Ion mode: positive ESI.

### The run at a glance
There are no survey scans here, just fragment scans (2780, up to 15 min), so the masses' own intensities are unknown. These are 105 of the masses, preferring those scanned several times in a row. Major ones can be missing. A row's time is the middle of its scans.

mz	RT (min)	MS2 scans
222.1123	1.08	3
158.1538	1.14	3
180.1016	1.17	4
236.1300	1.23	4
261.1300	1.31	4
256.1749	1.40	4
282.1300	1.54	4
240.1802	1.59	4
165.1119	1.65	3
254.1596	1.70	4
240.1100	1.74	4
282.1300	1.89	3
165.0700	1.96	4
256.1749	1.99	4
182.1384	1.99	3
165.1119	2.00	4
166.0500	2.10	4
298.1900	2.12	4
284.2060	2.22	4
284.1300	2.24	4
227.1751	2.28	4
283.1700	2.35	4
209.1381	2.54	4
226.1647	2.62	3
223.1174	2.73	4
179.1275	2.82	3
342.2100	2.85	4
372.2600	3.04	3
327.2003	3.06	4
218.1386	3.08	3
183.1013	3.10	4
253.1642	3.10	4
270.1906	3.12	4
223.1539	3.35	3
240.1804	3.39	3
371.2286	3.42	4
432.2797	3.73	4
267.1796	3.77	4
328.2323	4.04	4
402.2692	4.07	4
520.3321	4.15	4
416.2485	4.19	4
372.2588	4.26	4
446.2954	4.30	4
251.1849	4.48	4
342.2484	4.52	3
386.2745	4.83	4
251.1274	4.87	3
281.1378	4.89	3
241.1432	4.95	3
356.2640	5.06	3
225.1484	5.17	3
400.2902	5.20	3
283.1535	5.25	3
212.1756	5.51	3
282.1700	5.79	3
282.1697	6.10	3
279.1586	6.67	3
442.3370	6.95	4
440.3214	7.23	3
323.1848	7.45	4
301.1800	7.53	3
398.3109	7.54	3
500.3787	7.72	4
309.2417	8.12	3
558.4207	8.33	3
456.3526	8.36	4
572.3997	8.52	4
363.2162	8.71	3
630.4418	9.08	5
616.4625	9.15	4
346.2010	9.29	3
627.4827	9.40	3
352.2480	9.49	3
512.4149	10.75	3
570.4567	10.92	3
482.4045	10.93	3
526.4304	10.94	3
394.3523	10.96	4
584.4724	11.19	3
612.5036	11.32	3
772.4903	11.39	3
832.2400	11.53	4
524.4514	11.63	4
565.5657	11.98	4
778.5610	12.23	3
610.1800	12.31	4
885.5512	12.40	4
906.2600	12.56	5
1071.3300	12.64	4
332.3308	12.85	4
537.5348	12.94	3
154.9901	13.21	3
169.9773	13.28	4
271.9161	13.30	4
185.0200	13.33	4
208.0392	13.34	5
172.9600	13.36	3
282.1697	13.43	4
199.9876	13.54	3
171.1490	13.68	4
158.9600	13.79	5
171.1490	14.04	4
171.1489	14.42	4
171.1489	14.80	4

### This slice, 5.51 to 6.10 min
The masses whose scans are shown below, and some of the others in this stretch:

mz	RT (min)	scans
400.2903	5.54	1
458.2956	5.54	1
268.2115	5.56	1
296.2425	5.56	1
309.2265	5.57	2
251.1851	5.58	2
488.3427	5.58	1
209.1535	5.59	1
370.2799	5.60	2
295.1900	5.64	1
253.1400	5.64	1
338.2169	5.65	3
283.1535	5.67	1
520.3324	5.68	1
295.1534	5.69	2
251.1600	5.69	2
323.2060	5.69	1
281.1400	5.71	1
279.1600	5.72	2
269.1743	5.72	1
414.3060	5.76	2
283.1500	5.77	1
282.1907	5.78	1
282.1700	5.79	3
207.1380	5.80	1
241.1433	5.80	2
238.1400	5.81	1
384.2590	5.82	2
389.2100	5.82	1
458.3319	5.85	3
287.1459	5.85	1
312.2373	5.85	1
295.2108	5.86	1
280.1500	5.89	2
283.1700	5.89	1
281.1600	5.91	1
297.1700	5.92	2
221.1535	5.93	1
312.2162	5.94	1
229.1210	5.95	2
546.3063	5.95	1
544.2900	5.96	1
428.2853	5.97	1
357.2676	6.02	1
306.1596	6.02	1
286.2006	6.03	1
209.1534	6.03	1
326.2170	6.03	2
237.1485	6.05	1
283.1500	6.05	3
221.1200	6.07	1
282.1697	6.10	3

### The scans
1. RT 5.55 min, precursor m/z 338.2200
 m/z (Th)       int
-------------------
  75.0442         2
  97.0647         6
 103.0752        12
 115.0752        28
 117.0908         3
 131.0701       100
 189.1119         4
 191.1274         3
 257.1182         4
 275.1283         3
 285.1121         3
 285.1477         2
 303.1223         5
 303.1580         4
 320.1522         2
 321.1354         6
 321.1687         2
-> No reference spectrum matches. No confident formula. By mass alone: 131.0701 C6H11O3+, 115.0752 C6H11O2+, 103.0752 C5H11O2+, 97.0647 C6H9O+.

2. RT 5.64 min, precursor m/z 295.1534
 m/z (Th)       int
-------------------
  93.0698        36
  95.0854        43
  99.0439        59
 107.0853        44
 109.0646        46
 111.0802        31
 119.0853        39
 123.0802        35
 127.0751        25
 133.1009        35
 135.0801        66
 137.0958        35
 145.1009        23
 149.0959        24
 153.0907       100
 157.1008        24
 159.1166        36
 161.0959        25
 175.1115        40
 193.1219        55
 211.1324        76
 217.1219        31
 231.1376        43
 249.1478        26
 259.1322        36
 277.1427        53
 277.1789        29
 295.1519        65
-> Ion C16H23O5+, likely [M+H]+ of C16H22O5; structure open. A better scan would help confirm this. (p = 0.78).
Peak formulas, by exact mass:
- 93.0698 C7H9+
- 95.0854 C7H11+
- 99.0439 C5H7O2+
- 107.0853 C8H11+
- 109.0646 C7H9O+
- 111.0802 C7H11O+
- 119.0853 C9H11+
- 123.0802 C8H11O+
- 127.0751 C7H11O2+
- 135.0801 C9H11O+
- 137.0958 C9H13O+
- 149.0959 C10H13O+
- 153.0907 C9H13O2+
- 157.1008 C12H13+
- 161.0959 C11H13O+
- 175.1115 C12H15O+
- 193.1219 C12H17O2+
- 211.1324 C12H19O3+ loss of C4H4O2
- 217.1219 C14H17O2+ loss of C2H6O3
- 231.1376 C15H19O2+ loss of CH2O2 + H2O
- 249.1478 C15H21O3+ loss of CH2O2
- 259.1322 C16H19O3+ loss of 2 H2O
- 277.1427 C16H21O4+ loss of H2O
- 295.1519 precursor
Candidates for C16H22O5 [M+H]+, with the chance of each:
- CC1=C(C=O)OC2OC3(C)CCC4C(C)CCC1C24OO3 (0.07)
- CC1CCC2C(C)C(=O)OC3OC4(C)CCC1C32C(=O)O4 (0.03)
- other (0.90)

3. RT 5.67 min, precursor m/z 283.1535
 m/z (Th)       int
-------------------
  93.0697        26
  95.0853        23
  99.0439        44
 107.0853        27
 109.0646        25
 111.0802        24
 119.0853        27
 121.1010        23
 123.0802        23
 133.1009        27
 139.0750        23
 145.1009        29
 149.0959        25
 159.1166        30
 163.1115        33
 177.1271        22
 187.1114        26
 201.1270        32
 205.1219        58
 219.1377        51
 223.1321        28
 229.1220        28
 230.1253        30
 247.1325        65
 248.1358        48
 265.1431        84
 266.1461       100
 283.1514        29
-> Ion C15H23O5+, likely [M+H]+ of C15H22O5; structure open. (p = 0.85).
Peak formulas, by exact mass:
- 93.0697 C7H9+
- 95.0853 C7H11+
- 99.0439 C5H7O2+
- 107.0853 C8H11+
- 109.0646 C7H9O+
- 111.0802 C7H11O+
- 119.0853 C9H11+
- 123.0802 C8H11O+
- 139.0750 C8H11O2+
- 149.0959 C10H13O+
- 163.1115 C11H15O+
- 177.1271 C12H17O+
- 187.1114 C13H15O+
- 201.1270 C14H17O+
- 205.1219 C13H17O2+ loss of C2H6O3
- 219.1377 C14H19O2+ loss of CH2O2 + H2O
- 223.1321 C13H19O3+ loss of C2H4O2
- 229.1220 C15H17O2+ loss of 3 H2O
- 247.1325 C15H19O3+ loss of 2 H2O
- 265.1431 C15H21O4+ loss of H2O
- 283.1514 precursor
Candidates for C15H22O5 [M+H]+, with the chance of each:
- artemisinin, CC1CCC2C(C)C(=O)OC3OC4(C)CCC1C32OO4 (0.44)
- CCC1C(=O)OC2OC3(C)CCC4CCCC1C42OO3 (0.16)
- CC1CCC2C(C)C(=O)OC3OC4CC1C32OC4(C)O (0.07)
- CC1=COC2OC3(C)CCC4C(C)C(O)CC1C24OO3 (0.05)
- CC1CCC2CC(=O)OC3(C)OC4(C)CCC1C23OO4 (0.04)
- other (0.24)

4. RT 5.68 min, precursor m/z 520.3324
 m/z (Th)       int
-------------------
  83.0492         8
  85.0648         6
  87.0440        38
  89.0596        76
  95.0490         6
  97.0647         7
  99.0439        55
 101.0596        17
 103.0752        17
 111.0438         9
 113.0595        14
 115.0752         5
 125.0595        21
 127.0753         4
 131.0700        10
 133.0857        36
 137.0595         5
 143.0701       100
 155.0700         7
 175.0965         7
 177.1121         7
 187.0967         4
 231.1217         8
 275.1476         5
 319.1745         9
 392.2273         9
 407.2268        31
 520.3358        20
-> Ion C22H50NO12+, likely [M+NH4]+ of C22H46O12; structure open. (p = 0.81).
Peak formulas, by exact mass:
- 83.0492 C5H7O+
- 85.0648 C5H9O+
- 87.0440 C4H7O2+
- 89.0596 C4H9O2+
- 95.0490 C6H7O+
- 97.0647 C6H9O+
- 99.0439 C5H7O2+
- 101.0596 C5H9O2+
- 103.0752 C5H11O2+
- 111.0438 C6H7O2+
- 113.0595 C6H9O2+
- 115.0752 C6H11O2+
- 125.0595 C7H9O2+
- 127.0753 C7H11O2+
- 131.0700 C6H11O3+
- 137.0595 C8H9O2+
- 143.0701 C7H11O3+
- 155.0700 C8H11O3+
- 175.0965 C8H15O4+
- 177.1121 C8H17O4+
- 187.0967 C9H15O4+
- 231.1217 C11H19O5+
- 275.1476 C13H23O6+
- 407.2268 C19H35O9+
- 520.3358 precursor
Candidates for C22H46O12 [M+NH4]+, with the chance of each:
- undecaethylene glycol, OCCOCCOCCOCCOCCOCCOCCOCCOCCOCCOCCO (0.10)
- other (0.90)

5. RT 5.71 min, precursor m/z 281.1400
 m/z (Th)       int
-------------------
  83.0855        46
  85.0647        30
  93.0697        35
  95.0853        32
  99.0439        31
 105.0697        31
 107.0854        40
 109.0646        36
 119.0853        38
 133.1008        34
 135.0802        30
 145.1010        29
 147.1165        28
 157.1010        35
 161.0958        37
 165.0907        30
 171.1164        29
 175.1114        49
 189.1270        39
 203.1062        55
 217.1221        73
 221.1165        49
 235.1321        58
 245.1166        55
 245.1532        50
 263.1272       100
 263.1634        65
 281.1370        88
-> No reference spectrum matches. No confident formula. By mass alone: 171.1164 C13H15+, 165.0907 C10H13O2+, 157.1010 C12H13+, 135.0802 C9H11O+, 119.0853 C9H11+, 109.0646 C7H9O+, 107.0854 C8H11+, 105.0697 C8H9+, 99.0439 C5H7O2+, 95.0853 C7H11+, 93.0697 C7H9+, 85.0647 C5H9O+, 83.0855 C6H11+.

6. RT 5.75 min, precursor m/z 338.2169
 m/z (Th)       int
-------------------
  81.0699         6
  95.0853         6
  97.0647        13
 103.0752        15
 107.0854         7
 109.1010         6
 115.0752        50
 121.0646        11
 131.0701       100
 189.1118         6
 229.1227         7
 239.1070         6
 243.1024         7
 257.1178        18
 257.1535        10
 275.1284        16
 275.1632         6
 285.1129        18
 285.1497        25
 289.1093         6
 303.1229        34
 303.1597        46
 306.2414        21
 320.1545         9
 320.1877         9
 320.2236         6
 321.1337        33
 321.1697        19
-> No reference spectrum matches. No confident formula. By mass alone: 131.0701 C6H11O3+, 121.0646 C8H9O+, 115.0752 C6H11O2+, 109.1010 C8H13+, 107.0854 C8H11+, 103.0752 C5H11O2+, 97.0647 C6H9O+, 95.0853 C7H11+, 81.0699 C6H9+.

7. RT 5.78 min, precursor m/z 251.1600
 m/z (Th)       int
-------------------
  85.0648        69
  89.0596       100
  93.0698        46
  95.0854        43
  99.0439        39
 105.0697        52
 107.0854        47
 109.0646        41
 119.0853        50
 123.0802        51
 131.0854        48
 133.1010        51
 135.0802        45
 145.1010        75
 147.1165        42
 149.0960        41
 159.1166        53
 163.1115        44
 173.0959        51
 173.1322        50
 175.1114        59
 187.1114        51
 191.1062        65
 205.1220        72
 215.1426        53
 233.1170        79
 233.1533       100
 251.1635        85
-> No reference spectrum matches. No confident formula. By mass alone: 99.0439 C5H7O2+, 95.0854 C7H11+, 89.0596 C4H9O2+, 85.0648 C5H9O+. Commonly read as 89.0596 (polyethylene glycol unit), though other structures fit.

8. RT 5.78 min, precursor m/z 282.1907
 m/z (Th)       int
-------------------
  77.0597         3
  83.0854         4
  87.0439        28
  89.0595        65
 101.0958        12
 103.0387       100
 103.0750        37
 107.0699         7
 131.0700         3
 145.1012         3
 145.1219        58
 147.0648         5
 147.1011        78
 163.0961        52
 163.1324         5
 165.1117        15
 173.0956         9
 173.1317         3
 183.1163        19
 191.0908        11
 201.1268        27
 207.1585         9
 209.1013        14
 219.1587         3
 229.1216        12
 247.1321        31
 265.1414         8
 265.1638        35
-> [M+NH4]+ of C12H24O6; best candidate, uncertain: 2-[2-[2-(2-butoxyethoxy)ethoxy]ethoxy]acetic acid, CCCCOCCOCCOCCOCC(=O)O. (p = 0.50). Likely class: Carboxylic acids and derivatives.
Peak formulas, by exact mass:
- 83.0854 C6H11+
- 87.0439 C4H7O2+
- 89.0595 C4H9O2+
- 101.0958 C6H13O+
- 103.0387 C4H7O3+
- 103.0750 C5H11O2+
- 107.0699 C4H11O3+
- 145.1219 C8H17O2+
- 147.0648 C6H11O4+
- 147.1011 C7H15O3+
- 163.0961 C7H15O4+
- 163.1324 C8H19O3+
- 165.1117 C7H17O4+
- 207.1585 C10H23O4+ loss of C2H5NO2
- 209.1013 C8H17O6+ loss of C4H11N
- 265.1638 C12H25O6+ loss of NH3
Candidates for C12H24O6 [M+NH4]+, with the chance of each:
- 2-[2-[2-(2-butoxyethoxy)ethoxy]ethoxy]acetic acid, CCCCOCCOCCOCCOCC(=O)O (0.50)
- other (0.50)

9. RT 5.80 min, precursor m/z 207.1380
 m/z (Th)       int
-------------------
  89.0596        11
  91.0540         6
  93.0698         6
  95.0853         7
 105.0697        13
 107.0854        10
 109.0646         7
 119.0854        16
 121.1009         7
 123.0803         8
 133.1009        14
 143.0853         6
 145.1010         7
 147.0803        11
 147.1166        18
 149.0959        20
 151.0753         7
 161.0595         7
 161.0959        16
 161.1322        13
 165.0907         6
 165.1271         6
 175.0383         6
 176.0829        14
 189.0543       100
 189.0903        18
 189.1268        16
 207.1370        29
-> Composition C13H19O2+; not identified further. (p = 0.99).
Peak formulas, by exact mass:
- 91.0540 C7H7+
- 93.0698 C7H9+
- 95.0853 C7H11+
- 105.0697 C8H9+
- 107.0854 C8H11+
- 109.0646 C7H9O+ loss of C6H10O
- 119.0854 C9H11+ loss of C4H8O2
- 123.0803 C8H11O+ loss of C5H8O
- 143.0853 C11H11+
- 147.0803 C10H11O+ loss of C3H8O
- 149.0959 C10H13O+ loss of C3H6O
- 151.0753 C9H11O2+ loss of C4H8
- 161.0959 C11H13O+ loss of C2H6O
- 161.1322 C12H17+ loss of CH2O2
- 165.0907 C10H13O2+ loss of C3H6
- 165.1271 C11H17O+ loss of C2H2O
- 189.1268 C13H17O+ loss of H2O
- 207.1370 precursor

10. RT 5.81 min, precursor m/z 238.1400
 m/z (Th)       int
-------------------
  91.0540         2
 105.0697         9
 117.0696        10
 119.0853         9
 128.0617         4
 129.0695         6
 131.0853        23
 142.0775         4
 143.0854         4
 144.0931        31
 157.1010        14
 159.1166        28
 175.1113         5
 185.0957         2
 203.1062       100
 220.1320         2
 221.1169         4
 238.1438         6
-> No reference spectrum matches. No confident formula.

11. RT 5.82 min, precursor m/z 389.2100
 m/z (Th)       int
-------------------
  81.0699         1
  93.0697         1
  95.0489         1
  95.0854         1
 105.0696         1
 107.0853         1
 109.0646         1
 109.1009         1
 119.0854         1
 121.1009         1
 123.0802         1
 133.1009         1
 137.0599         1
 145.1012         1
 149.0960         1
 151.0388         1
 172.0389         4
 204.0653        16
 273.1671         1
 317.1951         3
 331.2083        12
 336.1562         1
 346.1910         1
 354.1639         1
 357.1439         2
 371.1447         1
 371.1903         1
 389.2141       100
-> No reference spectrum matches. No confident formula. By mass alone: 149.0960 C10H13O+, 123.0802 C8H11O+, 119.0854 C9H11+, 109.1009 C8H13+, 109.0646 C7H9O+, 107.0853 C8H11+, 105.0696 C8H9+, 95.0854 C7H11+, 95.0489 C6H7O+, 93.0697 C7H9+, 81.0699 C6H9+.

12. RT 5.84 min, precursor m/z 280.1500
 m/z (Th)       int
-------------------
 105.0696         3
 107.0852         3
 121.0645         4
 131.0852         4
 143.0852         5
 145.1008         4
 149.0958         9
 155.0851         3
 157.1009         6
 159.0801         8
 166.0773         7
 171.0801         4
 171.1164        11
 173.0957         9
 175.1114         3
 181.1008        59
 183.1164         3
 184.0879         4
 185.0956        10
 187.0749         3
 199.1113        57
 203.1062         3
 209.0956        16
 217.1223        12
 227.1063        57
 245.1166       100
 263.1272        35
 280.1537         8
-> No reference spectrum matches. No confident formula.

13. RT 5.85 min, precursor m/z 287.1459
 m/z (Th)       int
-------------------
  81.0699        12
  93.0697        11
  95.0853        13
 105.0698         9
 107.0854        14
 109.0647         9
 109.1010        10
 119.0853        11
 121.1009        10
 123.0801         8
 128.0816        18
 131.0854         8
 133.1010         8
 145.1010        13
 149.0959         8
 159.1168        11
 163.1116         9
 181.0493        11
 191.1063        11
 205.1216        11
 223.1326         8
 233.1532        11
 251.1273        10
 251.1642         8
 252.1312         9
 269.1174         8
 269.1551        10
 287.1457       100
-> Elutes with scan 8, and the two masses fit one molecule, C12H24O6, as [M+NH4]+ there and [M+Na]+ here. So this ion is probably C12H24NaO6+.
Peak formulas, by exact mass:
- 81.0699 C6H9+
- 93.0697 C7H9+
- 95.0853 C7H11+
- 105.0698 C8H9+
- 107.0854 C8H11+
- 109.0647 C7H9O+
- 109.1010 C8H13+
- 119.0853 C9H11+
- 123.0801 C8H11O+
- 131.0854 C10H11+
- 149.0959 C10H13O+
- 163.1116 C11H15O+
- 191.1063 C12H15O2+
- 287.1457 precursor

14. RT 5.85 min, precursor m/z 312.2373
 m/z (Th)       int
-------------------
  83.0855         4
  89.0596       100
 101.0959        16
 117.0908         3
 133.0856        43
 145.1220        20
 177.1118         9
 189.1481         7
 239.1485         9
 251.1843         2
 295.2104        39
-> [M+NH4]+ of C14H30O6, probably 2-[2-[2-[2-(2-butoxyethoxy)ethoxy]ethoxy]ethoxy]ethanol, CCCCOCCOCCOCCOCCOCCO. (p = 0.73). Likely class: Organooxygen compounds.
Peak formulas, by exact mass:
- 89.0596 C4H9O2+ (piece *CCOCCO)
- 101.0959 C6H13O+ (piece *CCOCCCC)
- 145.1220 C8H17O2+ (piece *CCOCCOCCCC)
- 239.1485 C10H23O6+ (piece *OCCOCCOCCOCCOCCO)
- 295.2104 C14H31O6+ loss of NH3
Candidates for C14H30O6 [M+NH4]+, with the chance of each:
- 2-[2-[2-[2-(2-butoxyethoxy)ethoxy]ethoxy]ethoxy]ethanol, CCCCOCCOCCOCCOCCOCCO (0.73)
- other (0.27)

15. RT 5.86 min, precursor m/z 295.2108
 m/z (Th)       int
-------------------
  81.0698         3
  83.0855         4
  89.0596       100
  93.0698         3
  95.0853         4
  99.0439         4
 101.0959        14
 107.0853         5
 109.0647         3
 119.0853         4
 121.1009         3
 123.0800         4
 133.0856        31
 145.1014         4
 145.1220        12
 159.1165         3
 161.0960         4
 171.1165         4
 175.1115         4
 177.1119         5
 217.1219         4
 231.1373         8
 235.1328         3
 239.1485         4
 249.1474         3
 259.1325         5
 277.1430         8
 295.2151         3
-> Elutes with scan 14, and together they fit one molecule, C14H30O6, as [M+NH4]+ there and [M+H]+ here. Tentatively 2-[2-[2-[2-(2-butoxyethoxy)ethoxy]ethoxy]ethoxy]ethanol, CCCCOCCOCCOCCOCCOCCO or a related isomer (C14H30O6, [M+H]+). (p = 0.50).
Peak formulas, by exact mass:
- 83.0855 C6H11+
- 89.0596 C4H9O2+
- 95.0853 C7H11+
- 101.0959 C6H13O+
- 107.0853 C8H11+
- 145.1220 C8H17O2+
- 177.1119 C8H17O4+
- 239.1485 C10H23O6+ loss of C4H8
Candidates for C14H30O6 [M+H]+, with the chance of each:
- 2-[2-[2-[2-(2-butoxyethoxy)ethoxy]ethoxy]ethoxy]ethanol, CCCCOCCOCCOCCOCCOCCO (0.41)
- other (0.59)

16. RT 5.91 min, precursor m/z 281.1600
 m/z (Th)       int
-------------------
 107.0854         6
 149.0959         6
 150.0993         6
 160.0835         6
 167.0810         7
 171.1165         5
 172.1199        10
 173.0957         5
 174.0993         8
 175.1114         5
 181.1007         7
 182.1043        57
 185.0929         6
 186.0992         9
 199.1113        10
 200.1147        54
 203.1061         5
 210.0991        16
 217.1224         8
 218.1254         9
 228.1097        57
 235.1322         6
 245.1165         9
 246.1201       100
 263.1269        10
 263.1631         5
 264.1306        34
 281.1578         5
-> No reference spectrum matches. No confident formula. By mass alone: 167.0810 C8H11N2O2+.

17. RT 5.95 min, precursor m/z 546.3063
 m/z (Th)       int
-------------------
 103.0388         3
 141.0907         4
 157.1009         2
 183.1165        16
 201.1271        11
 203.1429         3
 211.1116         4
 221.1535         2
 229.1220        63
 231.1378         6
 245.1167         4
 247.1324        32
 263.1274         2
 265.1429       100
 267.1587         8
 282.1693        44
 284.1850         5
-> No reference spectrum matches. Tentative formulas, best first: C30H44NO8+, score 0.55. Assuming C30H44NO8+: peaks explained: 284.1850 C15H26NO4+, 282.1693 C15H24NO4+, 267.1587 C15H23O4+, 265.1429 C15H21O4+, 247.1324 C15H19O3+, 231.1378 C15H19O2+, 229.1220 C15H17O2+, 211.1116 C15H15O+, 201.1271 C14H17O+, 183.1165 C14H15+, 141.0907 C8H13O2+.

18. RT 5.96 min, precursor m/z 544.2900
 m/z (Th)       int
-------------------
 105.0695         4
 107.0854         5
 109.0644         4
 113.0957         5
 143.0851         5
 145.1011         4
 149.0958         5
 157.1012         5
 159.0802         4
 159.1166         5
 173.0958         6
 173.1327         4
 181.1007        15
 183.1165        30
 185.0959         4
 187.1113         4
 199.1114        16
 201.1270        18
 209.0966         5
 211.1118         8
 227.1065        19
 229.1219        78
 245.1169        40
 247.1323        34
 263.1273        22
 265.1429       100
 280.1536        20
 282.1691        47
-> Ion formula probably C30H42NO8+. (p = 0.84).
Peak formulas, by exact mass:
- 107.0854 C8H11+
- 113.0957 C7H13O+
- 143.0851 C11H11+
- 149.0958 C10H13O+
- 157.1012 C12H13+
- 159.0802 C11H11O+
- 173.0958 C12H13O+
- 173.1327 C13H17+
- 181.1007 C14H13+
- 183.1165 C14H15+
- 185.0959 C13H13O+
- 187.1113 C13H15O+
- 199.1114 C14H15O+
- 201.1270 C14H17O+
- 209.0966 C15H13O+
- 211.1118 C15H15O+
- 227.1065 C15H15O2+
- 229.1219 C15H17O2+
- 245.1169 C15H17O3+
- 247.1323 C15H19O3+
- 263.1273 C15H19O4+
- 265.1429 C15H21O4+
- 280.1536 C15H22NO4+
- 282.1691 C15H24NO4+

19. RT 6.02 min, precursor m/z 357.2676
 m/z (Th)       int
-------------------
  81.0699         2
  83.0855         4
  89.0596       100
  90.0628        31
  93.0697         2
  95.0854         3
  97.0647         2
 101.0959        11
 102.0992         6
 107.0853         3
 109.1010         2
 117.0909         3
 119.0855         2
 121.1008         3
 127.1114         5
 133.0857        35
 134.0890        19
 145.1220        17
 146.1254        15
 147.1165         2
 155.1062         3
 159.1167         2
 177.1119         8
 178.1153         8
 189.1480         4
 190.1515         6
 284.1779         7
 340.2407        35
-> [M+NH4]+ of C16H34O7; best candidate, uncertain: CCCCOCCOCCOCCOCCOCCOCCO. What was isolated is the M+1 isotope of that ion. (p = 0.50)

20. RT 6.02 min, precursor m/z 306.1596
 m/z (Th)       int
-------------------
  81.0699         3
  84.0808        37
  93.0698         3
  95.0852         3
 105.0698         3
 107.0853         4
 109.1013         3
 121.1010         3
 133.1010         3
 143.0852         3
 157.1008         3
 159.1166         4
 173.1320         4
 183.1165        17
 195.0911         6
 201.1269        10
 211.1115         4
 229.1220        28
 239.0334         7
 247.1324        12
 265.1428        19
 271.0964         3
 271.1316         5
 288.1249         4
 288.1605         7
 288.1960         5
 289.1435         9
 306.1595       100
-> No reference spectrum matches. No confident formula. By mass alone: 173.1320 C13H17+, 157.1008 C12H13+, 143.0852 C11H11+, 109.1013 C8H13+, 107.0853 C8H11+, 105.0698 C8H9+, 95.0852 C7H11+, 93.0698 C7H9+, 84.0808 C5H10N+, 81.0699 C6H9+. Commonly read as 84.0808 (lysine or pipecolate immonium), though other structures fit.

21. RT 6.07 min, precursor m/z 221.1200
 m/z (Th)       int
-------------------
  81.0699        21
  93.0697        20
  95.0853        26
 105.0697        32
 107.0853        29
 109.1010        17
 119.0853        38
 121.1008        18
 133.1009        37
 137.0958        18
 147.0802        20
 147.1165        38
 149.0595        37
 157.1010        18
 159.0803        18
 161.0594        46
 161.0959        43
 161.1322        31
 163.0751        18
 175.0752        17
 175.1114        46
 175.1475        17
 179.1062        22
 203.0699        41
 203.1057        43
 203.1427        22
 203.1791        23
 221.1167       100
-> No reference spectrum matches. No confident formula.

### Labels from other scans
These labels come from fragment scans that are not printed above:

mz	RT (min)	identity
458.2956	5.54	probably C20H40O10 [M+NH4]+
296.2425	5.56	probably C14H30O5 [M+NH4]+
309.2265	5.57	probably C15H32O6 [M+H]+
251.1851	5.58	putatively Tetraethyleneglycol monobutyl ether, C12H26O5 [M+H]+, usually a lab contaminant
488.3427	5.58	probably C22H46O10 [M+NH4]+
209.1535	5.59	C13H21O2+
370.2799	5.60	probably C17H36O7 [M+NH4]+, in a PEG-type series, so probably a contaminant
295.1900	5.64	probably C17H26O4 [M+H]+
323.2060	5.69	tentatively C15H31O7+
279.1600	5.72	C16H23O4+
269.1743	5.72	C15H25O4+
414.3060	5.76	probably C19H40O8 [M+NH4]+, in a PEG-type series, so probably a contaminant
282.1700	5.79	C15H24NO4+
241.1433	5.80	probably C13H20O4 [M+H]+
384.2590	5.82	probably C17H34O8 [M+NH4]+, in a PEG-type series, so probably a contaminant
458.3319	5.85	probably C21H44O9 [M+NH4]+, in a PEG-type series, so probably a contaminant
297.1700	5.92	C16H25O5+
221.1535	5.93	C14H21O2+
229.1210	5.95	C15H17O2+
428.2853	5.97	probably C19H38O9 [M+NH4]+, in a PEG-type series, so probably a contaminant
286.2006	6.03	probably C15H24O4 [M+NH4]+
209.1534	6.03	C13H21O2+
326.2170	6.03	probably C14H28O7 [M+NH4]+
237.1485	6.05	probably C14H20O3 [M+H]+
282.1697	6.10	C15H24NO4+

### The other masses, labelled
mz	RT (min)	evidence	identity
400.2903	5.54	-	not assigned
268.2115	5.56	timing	probably [M+NH4]+ of the molecule that gives 251.1851 (putatively Tetraethyleneglycol monobutyl ether), usually a lab contaminant
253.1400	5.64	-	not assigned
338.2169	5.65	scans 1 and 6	not assigned
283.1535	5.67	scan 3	probably C15H22O5 [M+H]+
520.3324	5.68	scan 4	probably C22H46O12 [M+NH4]+
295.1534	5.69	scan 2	probably C16H22O5 [M+H]+
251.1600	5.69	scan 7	not assigned
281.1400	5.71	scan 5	not assigned
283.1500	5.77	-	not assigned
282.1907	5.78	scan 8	tentatively 2-[2-[2-(2-butoxyethoxy)ethoxy]ethoxy]acetic acid, C12H24O6 [M+NH4]+, usually a lab contaminant
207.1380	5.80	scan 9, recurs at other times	C13H19O2+ (perhaps background, or a peak's tail)
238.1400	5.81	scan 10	not assigned
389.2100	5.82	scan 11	not assigned
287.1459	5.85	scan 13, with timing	probably [M+Na]+ of the molecule that gives 282.1907 (C12H24O6), usually a lab contaminant
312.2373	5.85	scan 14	likely 2-[2-[2-[2-(2-butoxyethoxy)ethoxy]ethoxy]ethoxy]ethanol, C14H30O6 [M+NH4]+, usually a lab contaminant
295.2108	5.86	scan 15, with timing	probably [M+H]+ of the molecule that gives 312.2373 (C14H30O6), usually a lab contaminant
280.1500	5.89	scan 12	not assigned
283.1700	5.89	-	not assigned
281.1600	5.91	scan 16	not assigned
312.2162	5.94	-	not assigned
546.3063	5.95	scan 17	not assigned
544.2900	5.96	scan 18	tentatively C30H42NO8+
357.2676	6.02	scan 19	perhaps an isotope peak of C16H38NO7+
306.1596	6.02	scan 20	not assigned
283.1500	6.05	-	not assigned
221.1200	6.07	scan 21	not assigned

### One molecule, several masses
- At 5.58 min, 2 masses probably come from one molecule, putatively Tetraethyleneglycol monobutyl ether (C12H26O5), usually a lab contaminant: 251.1851 [M+H]+ and 268.2115 [M+NH4]+.
- At 5.78 min, 2 masses probably come from one molecule, tentatively 2-[2-[2-(2-butoxyethoxy)ethoxy]ethoxy]acetic acid (C12H24O6), usually a lab contaminant: 282.1907 [M+NH4]+ and 287.1459 [M+Na]+.
- At 5.85 min, 2 masses probably come from one molecule, likely 2-[2-[2-[2-(2-butoxyethoxy)ethoxy]ethoxy]ethoxy]ethanol (C14H30O6), usually a lab contaminant: 312.2373 [M+NH4]+ and 295.2108 [M+H]+.